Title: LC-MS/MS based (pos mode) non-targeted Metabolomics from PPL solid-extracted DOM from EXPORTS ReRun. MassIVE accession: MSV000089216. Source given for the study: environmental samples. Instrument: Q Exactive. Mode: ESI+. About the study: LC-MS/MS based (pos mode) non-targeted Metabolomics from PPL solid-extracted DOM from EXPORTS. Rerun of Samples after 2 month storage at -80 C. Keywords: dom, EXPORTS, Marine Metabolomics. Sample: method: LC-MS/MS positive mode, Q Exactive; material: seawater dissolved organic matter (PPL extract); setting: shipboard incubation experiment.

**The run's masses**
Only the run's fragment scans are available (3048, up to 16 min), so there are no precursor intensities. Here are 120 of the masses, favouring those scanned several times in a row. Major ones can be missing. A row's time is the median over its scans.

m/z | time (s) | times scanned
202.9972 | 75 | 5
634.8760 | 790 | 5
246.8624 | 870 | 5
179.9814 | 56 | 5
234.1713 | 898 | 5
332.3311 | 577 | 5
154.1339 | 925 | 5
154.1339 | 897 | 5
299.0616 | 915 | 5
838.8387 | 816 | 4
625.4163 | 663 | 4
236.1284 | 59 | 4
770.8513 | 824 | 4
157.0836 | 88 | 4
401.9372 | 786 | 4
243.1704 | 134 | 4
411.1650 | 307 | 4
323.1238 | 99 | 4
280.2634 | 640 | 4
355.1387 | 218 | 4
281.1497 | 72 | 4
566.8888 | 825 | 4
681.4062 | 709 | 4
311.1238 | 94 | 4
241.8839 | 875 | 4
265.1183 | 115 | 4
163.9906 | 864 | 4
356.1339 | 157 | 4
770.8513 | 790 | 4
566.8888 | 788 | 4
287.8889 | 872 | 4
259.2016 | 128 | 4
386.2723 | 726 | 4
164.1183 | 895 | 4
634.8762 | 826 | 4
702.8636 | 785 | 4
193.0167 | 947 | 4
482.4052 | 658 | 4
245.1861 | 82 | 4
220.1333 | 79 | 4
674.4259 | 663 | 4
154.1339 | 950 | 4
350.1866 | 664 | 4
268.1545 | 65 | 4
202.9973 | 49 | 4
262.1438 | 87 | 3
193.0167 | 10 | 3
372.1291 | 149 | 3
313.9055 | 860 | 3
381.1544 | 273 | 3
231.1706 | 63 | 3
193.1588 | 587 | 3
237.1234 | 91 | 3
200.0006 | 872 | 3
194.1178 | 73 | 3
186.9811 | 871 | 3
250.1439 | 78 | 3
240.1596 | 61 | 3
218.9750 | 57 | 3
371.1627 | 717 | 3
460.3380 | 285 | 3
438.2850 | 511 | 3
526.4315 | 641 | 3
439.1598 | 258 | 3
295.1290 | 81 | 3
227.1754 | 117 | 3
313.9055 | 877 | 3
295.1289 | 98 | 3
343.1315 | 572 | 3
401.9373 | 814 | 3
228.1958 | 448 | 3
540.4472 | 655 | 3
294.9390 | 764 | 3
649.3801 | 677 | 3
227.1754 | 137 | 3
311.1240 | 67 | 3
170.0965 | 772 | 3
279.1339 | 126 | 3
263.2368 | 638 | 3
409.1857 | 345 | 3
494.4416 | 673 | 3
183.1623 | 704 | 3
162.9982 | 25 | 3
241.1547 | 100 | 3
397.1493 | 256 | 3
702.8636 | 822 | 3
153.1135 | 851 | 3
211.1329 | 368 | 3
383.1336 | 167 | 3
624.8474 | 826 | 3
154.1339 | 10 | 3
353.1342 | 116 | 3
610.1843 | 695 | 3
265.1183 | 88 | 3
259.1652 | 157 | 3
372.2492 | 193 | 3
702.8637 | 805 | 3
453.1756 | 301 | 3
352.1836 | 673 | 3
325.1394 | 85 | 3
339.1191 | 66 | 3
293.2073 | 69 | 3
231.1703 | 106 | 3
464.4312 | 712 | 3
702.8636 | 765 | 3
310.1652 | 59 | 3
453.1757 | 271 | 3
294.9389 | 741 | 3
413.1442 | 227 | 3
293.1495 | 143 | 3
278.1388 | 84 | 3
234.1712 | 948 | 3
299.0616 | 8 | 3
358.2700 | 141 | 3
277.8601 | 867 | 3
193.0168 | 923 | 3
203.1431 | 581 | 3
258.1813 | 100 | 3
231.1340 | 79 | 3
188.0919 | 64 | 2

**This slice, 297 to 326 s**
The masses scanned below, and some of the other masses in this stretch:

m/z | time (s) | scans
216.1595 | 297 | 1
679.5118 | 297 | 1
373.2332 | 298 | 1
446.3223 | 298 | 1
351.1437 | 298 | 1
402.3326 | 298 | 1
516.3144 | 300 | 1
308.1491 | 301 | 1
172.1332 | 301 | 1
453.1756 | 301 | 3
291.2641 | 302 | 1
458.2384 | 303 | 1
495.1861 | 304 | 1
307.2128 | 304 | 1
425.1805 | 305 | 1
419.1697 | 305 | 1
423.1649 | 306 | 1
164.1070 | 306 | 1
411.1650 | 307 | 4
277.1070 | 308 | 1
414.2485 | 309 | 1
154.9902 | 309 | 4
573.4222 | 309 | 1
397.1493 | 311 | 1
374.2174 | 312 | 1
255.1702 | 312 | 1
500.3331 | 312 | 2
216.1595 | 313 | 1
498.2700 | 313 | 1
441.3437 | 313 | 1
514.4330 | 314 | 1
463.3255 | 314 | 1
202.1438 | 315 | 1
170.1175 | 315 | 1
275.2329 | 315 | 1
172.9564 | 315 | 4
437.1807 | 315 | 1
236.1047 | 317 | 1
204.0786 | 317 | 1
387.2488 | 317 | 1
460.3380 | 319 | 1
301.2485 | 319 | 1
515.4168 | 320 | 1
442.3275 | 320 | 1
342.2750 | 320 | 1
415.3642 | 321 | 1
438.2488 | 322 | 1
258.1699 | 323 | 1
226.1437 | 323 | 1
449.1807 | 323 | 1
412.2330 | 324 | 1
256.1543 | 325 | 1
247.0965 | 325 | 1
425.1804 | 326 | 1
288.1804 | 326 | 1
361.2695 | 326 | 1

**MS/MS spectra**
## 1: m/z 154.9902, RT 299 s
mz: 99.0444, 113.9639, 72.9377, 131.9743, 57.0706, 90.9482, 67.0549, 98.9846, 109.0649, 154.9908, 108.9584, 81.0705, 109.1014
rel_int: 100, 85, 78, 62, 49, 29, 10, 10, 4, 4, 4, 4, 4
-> Likely inorganic or metal-containing ion.

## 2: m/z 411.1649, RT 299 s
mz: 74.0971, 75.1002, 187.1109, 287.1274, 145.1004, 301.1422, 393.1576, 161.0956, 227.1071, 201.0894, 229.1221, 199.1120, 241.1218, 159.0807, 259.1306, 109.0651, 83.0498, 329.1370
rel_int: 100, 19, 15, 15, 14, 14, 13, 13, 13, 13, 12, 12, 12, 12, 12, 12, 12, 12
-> Ion formula C20H27O9+; adduct and structure open. This scan alone may not settle the call.

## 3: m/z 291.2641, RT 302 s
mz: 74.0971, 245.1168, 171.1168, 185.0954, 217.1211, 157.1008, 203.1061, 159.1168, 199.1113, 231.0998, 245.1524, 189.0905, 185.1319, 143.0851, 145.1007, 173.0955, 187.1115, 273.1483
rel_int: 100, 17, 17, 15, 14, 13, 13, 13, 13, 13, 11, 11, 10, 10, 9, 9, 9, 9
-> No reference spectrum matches. No formula scored well. Small ions: 74.0971 C4H12N+.

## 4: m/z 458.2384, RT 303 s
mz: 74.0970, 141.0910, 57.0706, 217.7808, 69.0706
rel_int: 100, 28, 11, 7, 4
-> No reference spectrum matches. No formula scored well. Small ions: 141.0910 C8H13O2+, 74.0970 C4H12N+.

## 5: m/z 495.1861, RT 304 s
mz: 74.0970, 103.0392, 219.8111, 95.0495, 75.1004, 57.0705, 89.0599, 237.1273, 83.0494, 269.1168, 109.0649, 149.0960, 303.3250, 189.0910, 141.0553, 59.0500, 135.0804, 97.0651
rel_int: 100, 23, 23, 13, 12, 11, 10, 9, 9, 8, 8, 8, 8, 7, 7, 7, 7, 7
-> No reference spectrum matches. No formula scored well. Small ions: 149.0960 C10H13O+, 141.0553 C7H9O3+, 135.0804 C9H11O+, 109.0649 C7H9O+, 103.0392 C4H7O3+, 97.0651 C6H9O+, 95.0495 C6H7O+, 89.0599 C4H9O2+, 83.0494 C5H7O+, 74.0970 C4H12N+.

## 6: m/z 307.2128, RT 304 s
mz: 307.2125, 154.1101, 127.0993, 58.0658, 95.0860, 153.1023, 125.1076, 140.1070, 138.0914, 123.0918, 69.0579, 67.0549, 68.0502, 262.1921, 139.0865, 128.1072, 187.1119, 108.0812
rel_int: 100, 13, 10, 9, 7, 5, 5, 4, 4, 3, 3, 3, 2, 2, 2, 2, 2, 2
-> The ion at 154.1101 would be the monomer if this is a proton-bound dimer. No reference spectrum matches. No formula scored well. Losses from the precursor: CH3NO to 262.1921. Small ions: 153.1023 C8H13N2O+, 140.1070 C8H14NO+, 139.0865 C7H11N2O+, 138.0914 C8H12NO+, 128.1072 C7H14NO+, 125.1076 C7H13N2+, 123.0918 C7H11N2+, 108.0812 C7H10N+, 95.0860 C7H11+, 67.0549 C5H7+.

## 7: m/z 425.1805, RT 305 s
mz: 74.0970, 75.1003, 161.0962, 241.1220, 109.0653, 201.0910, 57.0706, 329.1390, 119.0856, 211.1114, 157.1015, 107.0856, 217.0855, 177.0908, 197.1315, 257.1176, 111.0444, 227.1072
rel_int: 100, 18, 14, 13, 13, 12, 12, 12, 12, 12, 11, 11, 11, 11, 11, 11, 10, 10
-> Best ion formula, uncertain: C21H29O9+. This scan alone may not settle the call.
Peaks:
  57.0706 C4H9+
  107.0856 C8H11+
  109.0653 C7H9O+
  111.0444 C6H7O2+
  119.0856 C9H11+
  157.1015 C12H13+
  161.0962 C11H13O+
  177.0908 C11H13O2+
  201.0910 C13H13O2+
  211.1114 C15H15O+
  217.0855 C13H13O3+
  227.1072 C15H15O2+
  241.1220 C16H17O2+
  257.1176 C16H17O3+
  329.1390 C19H21O5+

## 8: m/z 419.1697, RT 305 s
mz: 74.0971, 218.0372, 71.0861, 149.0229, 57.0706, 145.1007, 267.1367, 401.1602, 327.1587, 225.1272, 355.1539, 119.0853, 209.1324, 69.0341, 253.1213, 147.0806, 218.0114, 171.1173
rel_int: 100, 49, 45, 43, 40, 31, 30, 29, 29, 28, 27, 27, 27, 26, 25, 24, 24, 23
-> Best ion formula, uncertain: C22H27O8+.
Peaks:
  57.0706 C4H9+
  69.0341 C4H5O+
  71.0861 C5H11+
  119.0853 C9H11+
  145.1007 C11H13+
  147.0806 C10H11O+
  149.0229 C8H5O3+
  171.1173 C13H15+
  209.1324 C16H17+
  225.1272 C16H17O+
  355.1539 C21H23O5+ (loss of CH2O2 + H2O)
  401.1602 C22H25O7+ (loss of H2O)

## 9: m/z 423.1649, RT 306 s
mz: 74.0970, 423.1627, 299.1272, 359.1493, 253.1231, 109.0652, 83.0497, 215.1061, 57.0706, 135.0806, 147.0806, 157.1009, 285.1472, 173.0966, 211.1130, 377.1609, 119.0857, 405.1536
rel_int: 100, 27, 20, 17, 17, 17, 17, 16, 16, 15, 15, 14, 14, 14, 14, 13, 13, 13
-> C21H27O9+; most likely C21H26O9 as [M+H]+. No structure assigned.
Chance of each structure for C21H26O9 [M+H]+:
  COC1C(=O)OC2OC34C(=O)OC5CC(C(C)(C)C)C21C53CC1OC(=O)C(C)C14O (19%)
  C=C1OC2OC34C(=O)OC5CC(C(C)(C)C)C2(C1O)C53C(O)C1OC(=O)C(C)C14O (10%)
  CC1C(=O)OC2C(O)C34C5CC(C(C)(C)C)C36C(OC(=O)C6C)OC4(C(=O)O5)C12O (9%)
  none of these (62%)
Peaks:
  57.0706 C4H9+
  83.0497 C5H7O+
  109.0652 C7H9O+
  119.0857 C9H11+
  135.0806 C9H11O+
  147.0806 C10H11O+
  157.1009 C12H13+
  173.0966 C12H13O+
  211.1130 C15H15O+
  253.1231 C17H17O2+
  359.1493 C20H23O6+ (loss of CH2O2 + H2O)
  377.1609 C20H25O7+ (loss of CH2O2)
  423.1627 C21H27O9+ (precursor)

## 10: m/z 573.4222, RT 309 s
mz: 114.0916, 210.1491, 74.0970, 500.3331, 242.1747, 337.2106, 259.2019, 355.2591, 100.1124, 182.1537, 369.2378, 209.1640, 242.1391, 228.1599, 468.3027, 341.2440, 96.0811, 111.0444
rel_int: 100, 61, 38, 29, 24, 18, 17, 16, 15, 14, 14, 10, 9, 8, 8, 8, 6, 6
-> C29H57N4O7+; most likely C29H53N3O7 as [M+NH4]+. No structure assigned.
Peaks:
  74.0970 C4H12N+
  96.0811 C6H10N+
  100.1124 C6H14N+
  111.0444 C6H7O2+
  114.0916 C6H12NO+
  182.1537 C11H20NO+
  210.1491 C12H20NO2+
  228.1599 C12H22NO3+
  242.1391 C12H20NO4+
  259.2019 C13H27N2O3+
  341.2440 C18H33N2O4+
  355.2591 C19H35N2O4+
  500.3331 C25H46N3O7+ (loss of C4H11N)

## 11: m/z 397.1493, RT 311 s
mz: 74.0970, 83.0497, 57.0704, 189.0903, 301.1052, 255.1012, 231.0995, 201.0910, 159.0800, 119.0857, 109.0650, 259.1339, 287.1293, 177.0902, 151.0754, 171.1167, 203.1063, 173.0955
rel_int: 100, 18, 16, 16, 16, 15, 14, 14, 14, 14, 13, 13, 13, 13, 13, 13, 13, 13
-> Best ion formula, uncertain: C19H25O9+.
Peaks:
  57.0704 C4H9+
  83.0497 C5H7O+
  109.0650 C7H9O+
  119.0857 C9H11+
  151.0754 C9H11O2+
  159.0800 C11H11O+
  171.1167 C13H15+
  201.0910 C13H13O2+
  203.1063 C13H15O2+
  259.1339 C16H19O3+
  287.1293 C17H19O4+

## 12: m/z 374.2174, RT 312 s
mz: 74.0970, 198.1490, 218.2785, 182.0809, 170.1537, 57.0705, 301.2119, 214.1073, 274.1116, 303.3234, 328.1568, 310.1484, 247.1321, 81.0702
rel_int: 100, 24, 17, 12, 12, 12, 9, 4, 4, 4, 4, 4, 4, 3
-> Best ion formula, uncertain: C18H32NO7+. The call may need more than this one scan.
Peaks:
  57.0705 C4H9+
  170.1537 C10H20NO+
  182.0809 C9H12NO3+
  198.1490 C11H20NO2+
  214.1073 C10H16NO4+

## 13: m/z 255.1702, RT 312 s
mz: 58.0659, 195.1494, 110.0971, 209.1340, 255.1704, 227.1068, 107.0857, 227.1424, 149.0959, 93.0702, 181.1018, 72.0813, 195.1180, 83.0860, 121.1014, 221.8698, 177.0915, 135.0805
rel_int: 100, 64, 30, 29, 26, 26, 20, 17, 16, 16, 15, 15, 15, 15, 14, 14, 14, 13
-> C13H23N2O3+; most likely C13H22N2O3 as [M+H]+. No structure assigned. Likely class: Carboxylic acids and derivatives.
Peaks:
  58.0659 C3H8N+
  72.0813 C4H10N+
  83.0860 C6H11+
  93.0702 C7H9+
  107.0857 C8H11+
  110.0971 C7H12N+
  121.1014 C9H13+
  135.0805 C9H11O+
  149.0959 C10H13O+
  177.0915 C11H13O2+
  195.1494 C11H19N2O+ (loss of C2H4O2)
  255.1704 C13H23N2O3+ (precursor)

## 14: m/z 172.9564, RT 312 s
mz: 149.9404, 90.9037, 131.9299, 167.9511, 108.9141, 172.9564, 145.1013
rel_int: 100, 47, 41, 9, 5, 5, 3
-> Likely inorganic or metal-containing ion.

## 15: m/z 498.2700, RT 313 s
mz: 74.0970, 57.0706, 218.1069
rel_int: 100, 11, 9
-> Best ion formula, uncertain: C25H40NO9+. This ion alone may not settle the call.
Peaks:
  57.0706 C4H9+
  74.0970 C4H12N+

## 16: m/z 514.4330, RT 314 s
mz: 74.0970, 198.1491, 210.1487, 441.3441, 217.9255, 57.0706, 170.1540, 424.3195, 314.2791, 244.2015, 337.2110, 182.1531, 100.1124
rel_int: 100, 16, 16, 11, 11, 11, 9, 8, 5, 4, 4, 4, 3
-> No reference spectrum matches. No formula scored well. Small ions: 170.1540 C10H20NO+, 74.0970 C4H12N+.

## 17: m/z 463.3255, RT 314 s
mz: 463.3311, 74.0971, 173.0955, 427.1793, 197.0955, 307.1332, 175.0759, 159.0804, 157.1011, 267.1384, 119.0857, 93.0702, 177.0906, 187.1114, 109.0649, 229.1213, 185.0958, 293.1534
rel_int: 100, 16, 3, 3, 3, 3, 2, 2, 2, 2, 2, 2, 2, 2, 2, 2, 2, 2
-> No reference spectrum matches. No formula scored well. Small ions: 119.0857 C9H11+, 109.0649 C7H9O+, 93.0702 C7H9+, 74.0971 C4H12N+.

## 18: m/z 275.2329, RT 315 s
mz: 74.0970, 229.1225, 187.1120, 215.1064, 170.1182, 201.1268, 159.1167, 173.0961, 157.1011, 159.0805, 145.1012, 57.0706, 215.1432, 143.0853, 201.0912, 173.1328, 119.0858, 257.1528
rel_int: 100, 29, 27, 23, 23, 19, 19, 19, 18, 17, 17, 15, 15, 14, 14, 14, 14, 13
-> Ion formula C14H31N2O3+; adduct and structure open. This ion alone may not settle the call. Much of the strong signal is not assigned to this ion.

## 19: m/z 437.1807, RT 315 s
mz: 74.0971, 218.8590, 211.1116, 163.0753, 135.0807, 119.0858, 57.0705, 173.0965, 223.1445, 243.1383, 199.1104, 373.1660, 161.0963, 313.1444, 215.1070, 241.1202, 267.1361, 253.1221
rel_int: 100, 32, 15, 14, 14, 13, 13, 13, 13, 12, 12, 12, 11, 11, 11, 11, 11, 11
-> Best ion formula, uncertain: C22H29O9+. This scan alone may not settle the call.
Chance of each structure for C22H28O9 [M+H]+:
  holocanthone, CC(=O)OC1C(=O)OC2CC3C(C)=CC(=O)C(O)C3(C)C3C4(O)OCC23C1C(C)C4O (14%)
  none of these (86%)
Peaks:
  57.0705 C4H9+
  119.0858 C9H11+
  135.0807 C9H11O+
  161.0963 C11H13O+
  163.0753 C10H11O2+
  173.0965 C12H13O+
  211.1116 C15H15O+
  215.1070 C14H15O2+
  243.1383 C16H19O2+
  253.1221 C17H17O2+
  313.1444 C19H21O4+
  373.1660 C21H25O6+ (loss of CH2O2 + H2O)

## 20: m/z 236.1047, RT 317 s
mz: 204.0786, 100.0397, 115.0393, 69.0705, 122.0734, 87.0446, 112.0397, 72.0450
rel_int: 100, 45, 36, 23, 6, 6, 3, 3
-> C10H19ClNO3+; most likely C10H18ClNO3 as [M+H]+. No structure assigned. Likely class: Fatty Acyls.
Chance of each structure for C10H18ClNO3 [M+H]+:
  COC(=O)CCC(=O)NCCCCCCl (in silico) (23%)
  none of these (77%)
Peaks:
  69.0705 C5H9+
  87.0446 C4H7O2+
  100.0397 C4H6NO2+
  115.0393 C5H7O3+
  122.0734 C5H13ClN+
  204.0786 C9H15ClNO2+ (loss of CH4O)

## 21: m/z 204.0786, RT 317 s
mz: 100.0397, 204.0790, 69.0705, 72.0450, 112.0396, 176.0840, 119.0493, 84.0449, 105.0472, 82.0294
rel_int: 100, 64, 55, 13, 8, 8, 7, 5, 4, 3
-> Best ion formula, uncertain: C9H15ClNO2+. Possibly formed in the source.
Peaks:
  69.0705 C5H9+
  72.0450 C3H6NO+
  84.0449 C4H6NO+
  100.0397 C4H6NO2+
  105.0472 C5H10Cl+ (loss of C4H5NO2)
  112.0396 C5H6NO2+ (loss of C4H9Cl)
  176.0840 C8H15ClNO+ (loss of CO)
  204.0790 C9H15ClNO2+ (precursor)

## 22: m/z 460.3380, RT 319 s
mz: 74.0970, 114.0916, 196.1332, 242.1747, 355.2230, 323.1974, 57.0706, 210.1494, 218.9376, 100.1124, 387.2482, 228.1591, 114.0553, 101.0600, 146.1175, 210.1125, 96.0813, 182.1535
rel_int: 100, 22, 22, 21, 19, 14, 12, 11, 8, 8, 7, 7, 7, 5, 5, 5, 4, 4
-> C23H46N3O6+; most likely C23H42N2O6 as [M+NH4]+. No structure assigned. This scan alone may not settle the call.
Peaks:
  57.0706 C4H9+
  74.0970 C4H12N+
  96.0813 C6H10N+
  100.1124 C6H14N+
  101.0600 C5H9O2+
  114.0553 C5H8NO2+
  114.0916 C6H12NO+
  146.1175 C7H16NO2+
  182.1535 C11H20NO+
  196.1332 C11H18NO2+
  210.1125 C11H16NO3+
  210.1494 C12H20NO2+
  228.1591 C12H22NO3+
  242.1747 C13H24NO3+

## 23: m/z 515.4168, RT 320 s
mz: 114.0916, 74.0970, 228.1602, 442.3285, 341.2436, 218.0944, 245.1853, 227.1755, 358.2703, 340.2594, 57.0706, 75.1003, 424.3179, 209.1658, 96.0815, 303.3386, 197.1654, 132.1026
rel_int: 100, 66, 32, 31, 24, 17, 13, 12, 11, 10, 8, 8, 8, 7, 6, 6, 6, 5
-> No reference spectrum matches. Tentative formulas, best first: C27H55N4O5+ 0.39. Small ions: 132.1026 C6H14NO2+, 114.0916 C6H12NO+, 96.0815 C6H10N+, 74.0970 C4H12N+.

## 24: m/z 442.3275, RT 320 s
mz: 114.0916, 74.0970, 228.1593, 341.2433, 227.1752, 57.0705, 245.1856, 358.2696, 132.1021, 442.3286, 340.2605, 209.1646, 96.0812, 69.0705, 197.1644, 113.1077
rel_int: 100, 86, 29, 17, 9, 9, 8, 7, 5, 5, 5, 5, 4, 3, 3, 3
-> Best ion formula, uncertain: C23H44N3O5+.
Peaks:
  57.0705 C4H9+
  74.0970 C4H12N+
  96.0812 C6H10N+
  114.0916 C6H12NO+
  132.1021 C6H14NO2+
  209.1646 C12H21N2O+
  227.1752 C12H23N2O2+
  228.1593 C12H22NO3+
  245.1856 C12H25N2O3+
  340.2605 C18H34N3O3+
  341.2433 C18H33N2O4+
  442.3286 C23H44N3O5+ (precursor)

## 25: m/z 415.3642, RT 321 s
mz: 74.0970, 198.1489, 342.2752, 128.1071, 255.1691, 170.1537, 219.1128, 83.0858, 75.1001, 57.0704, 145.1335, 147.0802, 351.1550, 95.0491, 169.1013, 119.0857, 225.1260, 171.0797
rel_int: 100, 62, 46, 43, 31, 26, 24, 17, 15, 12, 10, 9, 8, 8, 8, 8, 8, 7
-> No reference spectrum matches. Tentative formulas, best first: C22H47N4O3+ 0.10. Small ions: 169.1013 C13H13+, 145.1335 C7H17N2O+, 128.1071 C7H14NO+, 119.0857 C9H11+, 95.0491 C6H7O+, 83.0858 C6H11+, 74.0970 C4H12N+, 57.0704 C4H9+.

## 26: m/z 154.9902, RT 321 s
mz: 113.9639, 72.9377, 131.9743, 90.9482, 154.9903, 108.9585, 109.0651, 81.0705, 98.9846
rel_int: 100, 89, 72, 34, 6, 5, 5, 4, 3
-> Likely inorganic or metal-containing ion.

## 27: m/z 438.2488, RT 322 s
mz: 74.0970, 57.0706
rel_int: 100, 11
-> Best ion formula, uncertain: C23H36NO7+.
Peaks:
  57.0706 C4H9+
  74.0970 C4H12N+

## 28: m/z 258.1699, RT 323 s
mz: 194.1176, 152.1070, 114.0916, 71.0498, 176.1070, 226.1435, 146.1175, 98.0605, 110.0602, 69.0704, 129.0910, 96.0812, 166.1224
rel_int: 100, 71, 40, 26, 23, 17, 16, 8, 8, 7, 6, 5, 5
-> C13H24NO4+; most likely C13H23NO4 as [M+H]+. No structure assigned.
Peaks:
  69.0704 C5H9+
  71.0498 C4H7O+
  96.0812 C6H10N+
  98.0605 C5H8NO+
  110.0602 C6H8NO+
  114.0916 C6H12NO+
  129.0910 C7H13O2+
  146.1175 C7H16NO2+
  152.1070 C9H14NO+
  166.1224 C10H16NO+ (loss of C3H8O3)
  176.1070 C11H14NO+
  194.1176 C11H16NO2+
  226.1435 C12H20NO3+ (loss of CH4O)

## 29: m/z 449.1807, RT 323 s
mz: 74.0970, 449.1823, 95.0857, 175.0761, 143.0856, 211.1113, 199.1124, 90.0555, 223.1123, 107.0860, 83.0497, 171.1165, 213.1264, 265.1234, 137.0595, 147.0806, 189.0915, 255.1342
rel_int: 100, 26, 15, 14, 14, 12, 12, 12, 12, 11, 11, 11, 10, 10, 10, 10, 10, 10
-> Best ion formula, uncertain: C23H29O9+.
Peaks:
  83.0497 C5H7O+
  95.0857 C7H11+
  107.0860 C8H11+
  137.0595 C8H9O2+
  143.0856 C11H11+
  147.0806 C10H11O+
  171.1165 C13H15+
  175.0761 C11H11O2+
  189.0915 C12H13O2+
  199.1124 C14H15O+
  211.1113 C15H15O+
  223.1123 C16H15O+
  265.1234 C18H17O2+
  449.1823 C23H29O9+ (precursor)

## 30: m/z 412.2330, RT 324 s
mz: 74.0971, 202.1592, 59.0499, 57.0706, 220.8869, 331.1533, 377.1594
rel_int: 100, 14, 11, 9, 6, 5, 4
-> Best ion formula, uncertain: C21H34NO7+.
Peaks:
  57.0706 C4H9+
  59.0499 C3H7O+
  74.0971 C4H12N+
  202.1592 C14H20N+

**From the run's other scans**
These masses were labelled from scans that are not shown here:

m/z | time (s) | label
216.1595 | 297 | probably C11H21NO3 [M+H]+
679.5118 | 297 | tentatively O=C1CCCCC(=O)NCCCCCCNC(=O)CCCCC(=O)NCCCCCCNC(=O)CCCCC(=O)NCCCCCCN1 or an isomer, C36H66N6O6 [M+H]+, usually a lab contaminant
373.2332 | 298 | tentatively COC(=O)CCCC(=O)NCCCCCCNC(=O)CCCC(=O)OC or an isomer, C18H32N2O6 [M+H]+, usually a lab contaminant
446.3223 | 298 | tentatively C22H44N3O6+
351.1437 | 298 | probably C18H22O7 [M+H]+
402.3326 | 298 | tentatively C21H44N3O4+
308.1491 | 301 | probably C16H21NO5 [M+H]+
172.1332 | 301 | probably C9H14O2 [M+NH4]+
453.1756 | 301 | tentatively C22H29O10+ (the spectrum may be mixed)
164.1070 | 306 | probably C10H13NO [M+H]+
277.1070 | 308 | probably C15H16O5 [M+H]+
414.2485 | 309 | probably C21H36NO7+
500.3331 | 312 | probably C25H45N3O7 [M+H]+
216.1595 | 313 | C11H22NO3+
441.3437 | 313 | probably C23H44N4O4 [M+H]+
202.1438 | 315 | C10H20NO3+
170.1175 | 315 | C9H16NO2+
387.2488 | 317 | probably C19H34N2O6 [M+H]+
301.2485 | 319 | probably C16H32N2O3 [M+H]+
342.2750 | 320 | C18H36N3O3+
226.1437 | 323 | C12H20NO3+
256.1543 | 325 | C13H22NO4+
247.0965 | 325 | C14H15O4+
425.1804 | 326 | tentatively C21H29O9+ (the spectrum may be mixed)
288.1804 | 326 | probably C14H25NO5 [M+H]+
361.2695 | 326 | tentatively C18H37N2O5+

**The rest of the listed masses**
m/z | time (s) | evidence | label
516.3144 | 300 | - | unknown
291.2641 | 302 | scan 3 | unknown
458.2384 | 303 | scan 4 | unknown
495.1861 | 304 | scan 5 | unknown
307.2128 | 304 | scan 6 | unknown
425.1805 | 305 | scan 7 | tentatively C21H29O9+
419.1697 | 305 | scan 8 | tentatively C22H27O8+
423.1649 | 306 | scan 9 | probably C21H26O9 [M+H]+
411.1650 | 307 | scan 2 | probably C20H27O9+
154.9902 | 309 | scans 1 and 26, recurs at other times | probably an inorganic or metal-containing ion (perhaps background, or a peak's tail)
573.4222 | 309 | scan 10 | probably C29H53N3O7 [M+NH4]+
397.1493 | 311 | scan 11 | tentatively C19H25O9+
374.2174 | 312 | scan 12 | tentatively C18H32NO7+
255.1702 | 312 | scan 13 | probably C13H22N2O3 [M+H]+
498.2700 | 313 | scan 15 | tentatively C25H40NO9+
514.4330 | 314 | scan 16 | unknown
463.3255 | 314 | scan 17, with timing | probably [M+Na]+ of the molecule that gives 441.3437 (C23H44N4O4)
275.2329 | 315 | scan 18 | probably C14H31N2O3+ (the spectrum may be mixed)
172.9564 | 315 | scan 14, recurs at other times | probably an inorganic or metal-containing ion (perhaps background, or a peak's tail)
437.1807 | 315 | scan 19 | tentatively C22H29O9+
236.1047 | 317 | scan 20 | probably C10H18ClNO3 [M+H]+
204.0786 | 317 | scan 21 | tentatively C9H15ClNO2+
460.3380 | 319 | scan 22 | probably C23H42N2O6 [M+NH4]+
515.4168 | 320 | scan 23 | unknown
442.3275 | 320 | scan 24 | tentatively C23H44N3O5+
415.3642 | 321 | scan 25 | unknown
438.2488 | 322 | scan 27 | tentatively C23H36NO7+
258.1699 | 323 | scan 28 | probably C13H23NO4 [M+H]+
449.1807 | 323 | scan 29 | tentatively C23H29O9+
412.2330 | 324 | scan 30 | tentatively C21H34NO7+

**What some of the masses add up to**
- At 313 s, 2 masses probably come from one molecule, C23H44N4O4: 441.3437 [M+H]+ and 463.3255 [M+Na]+.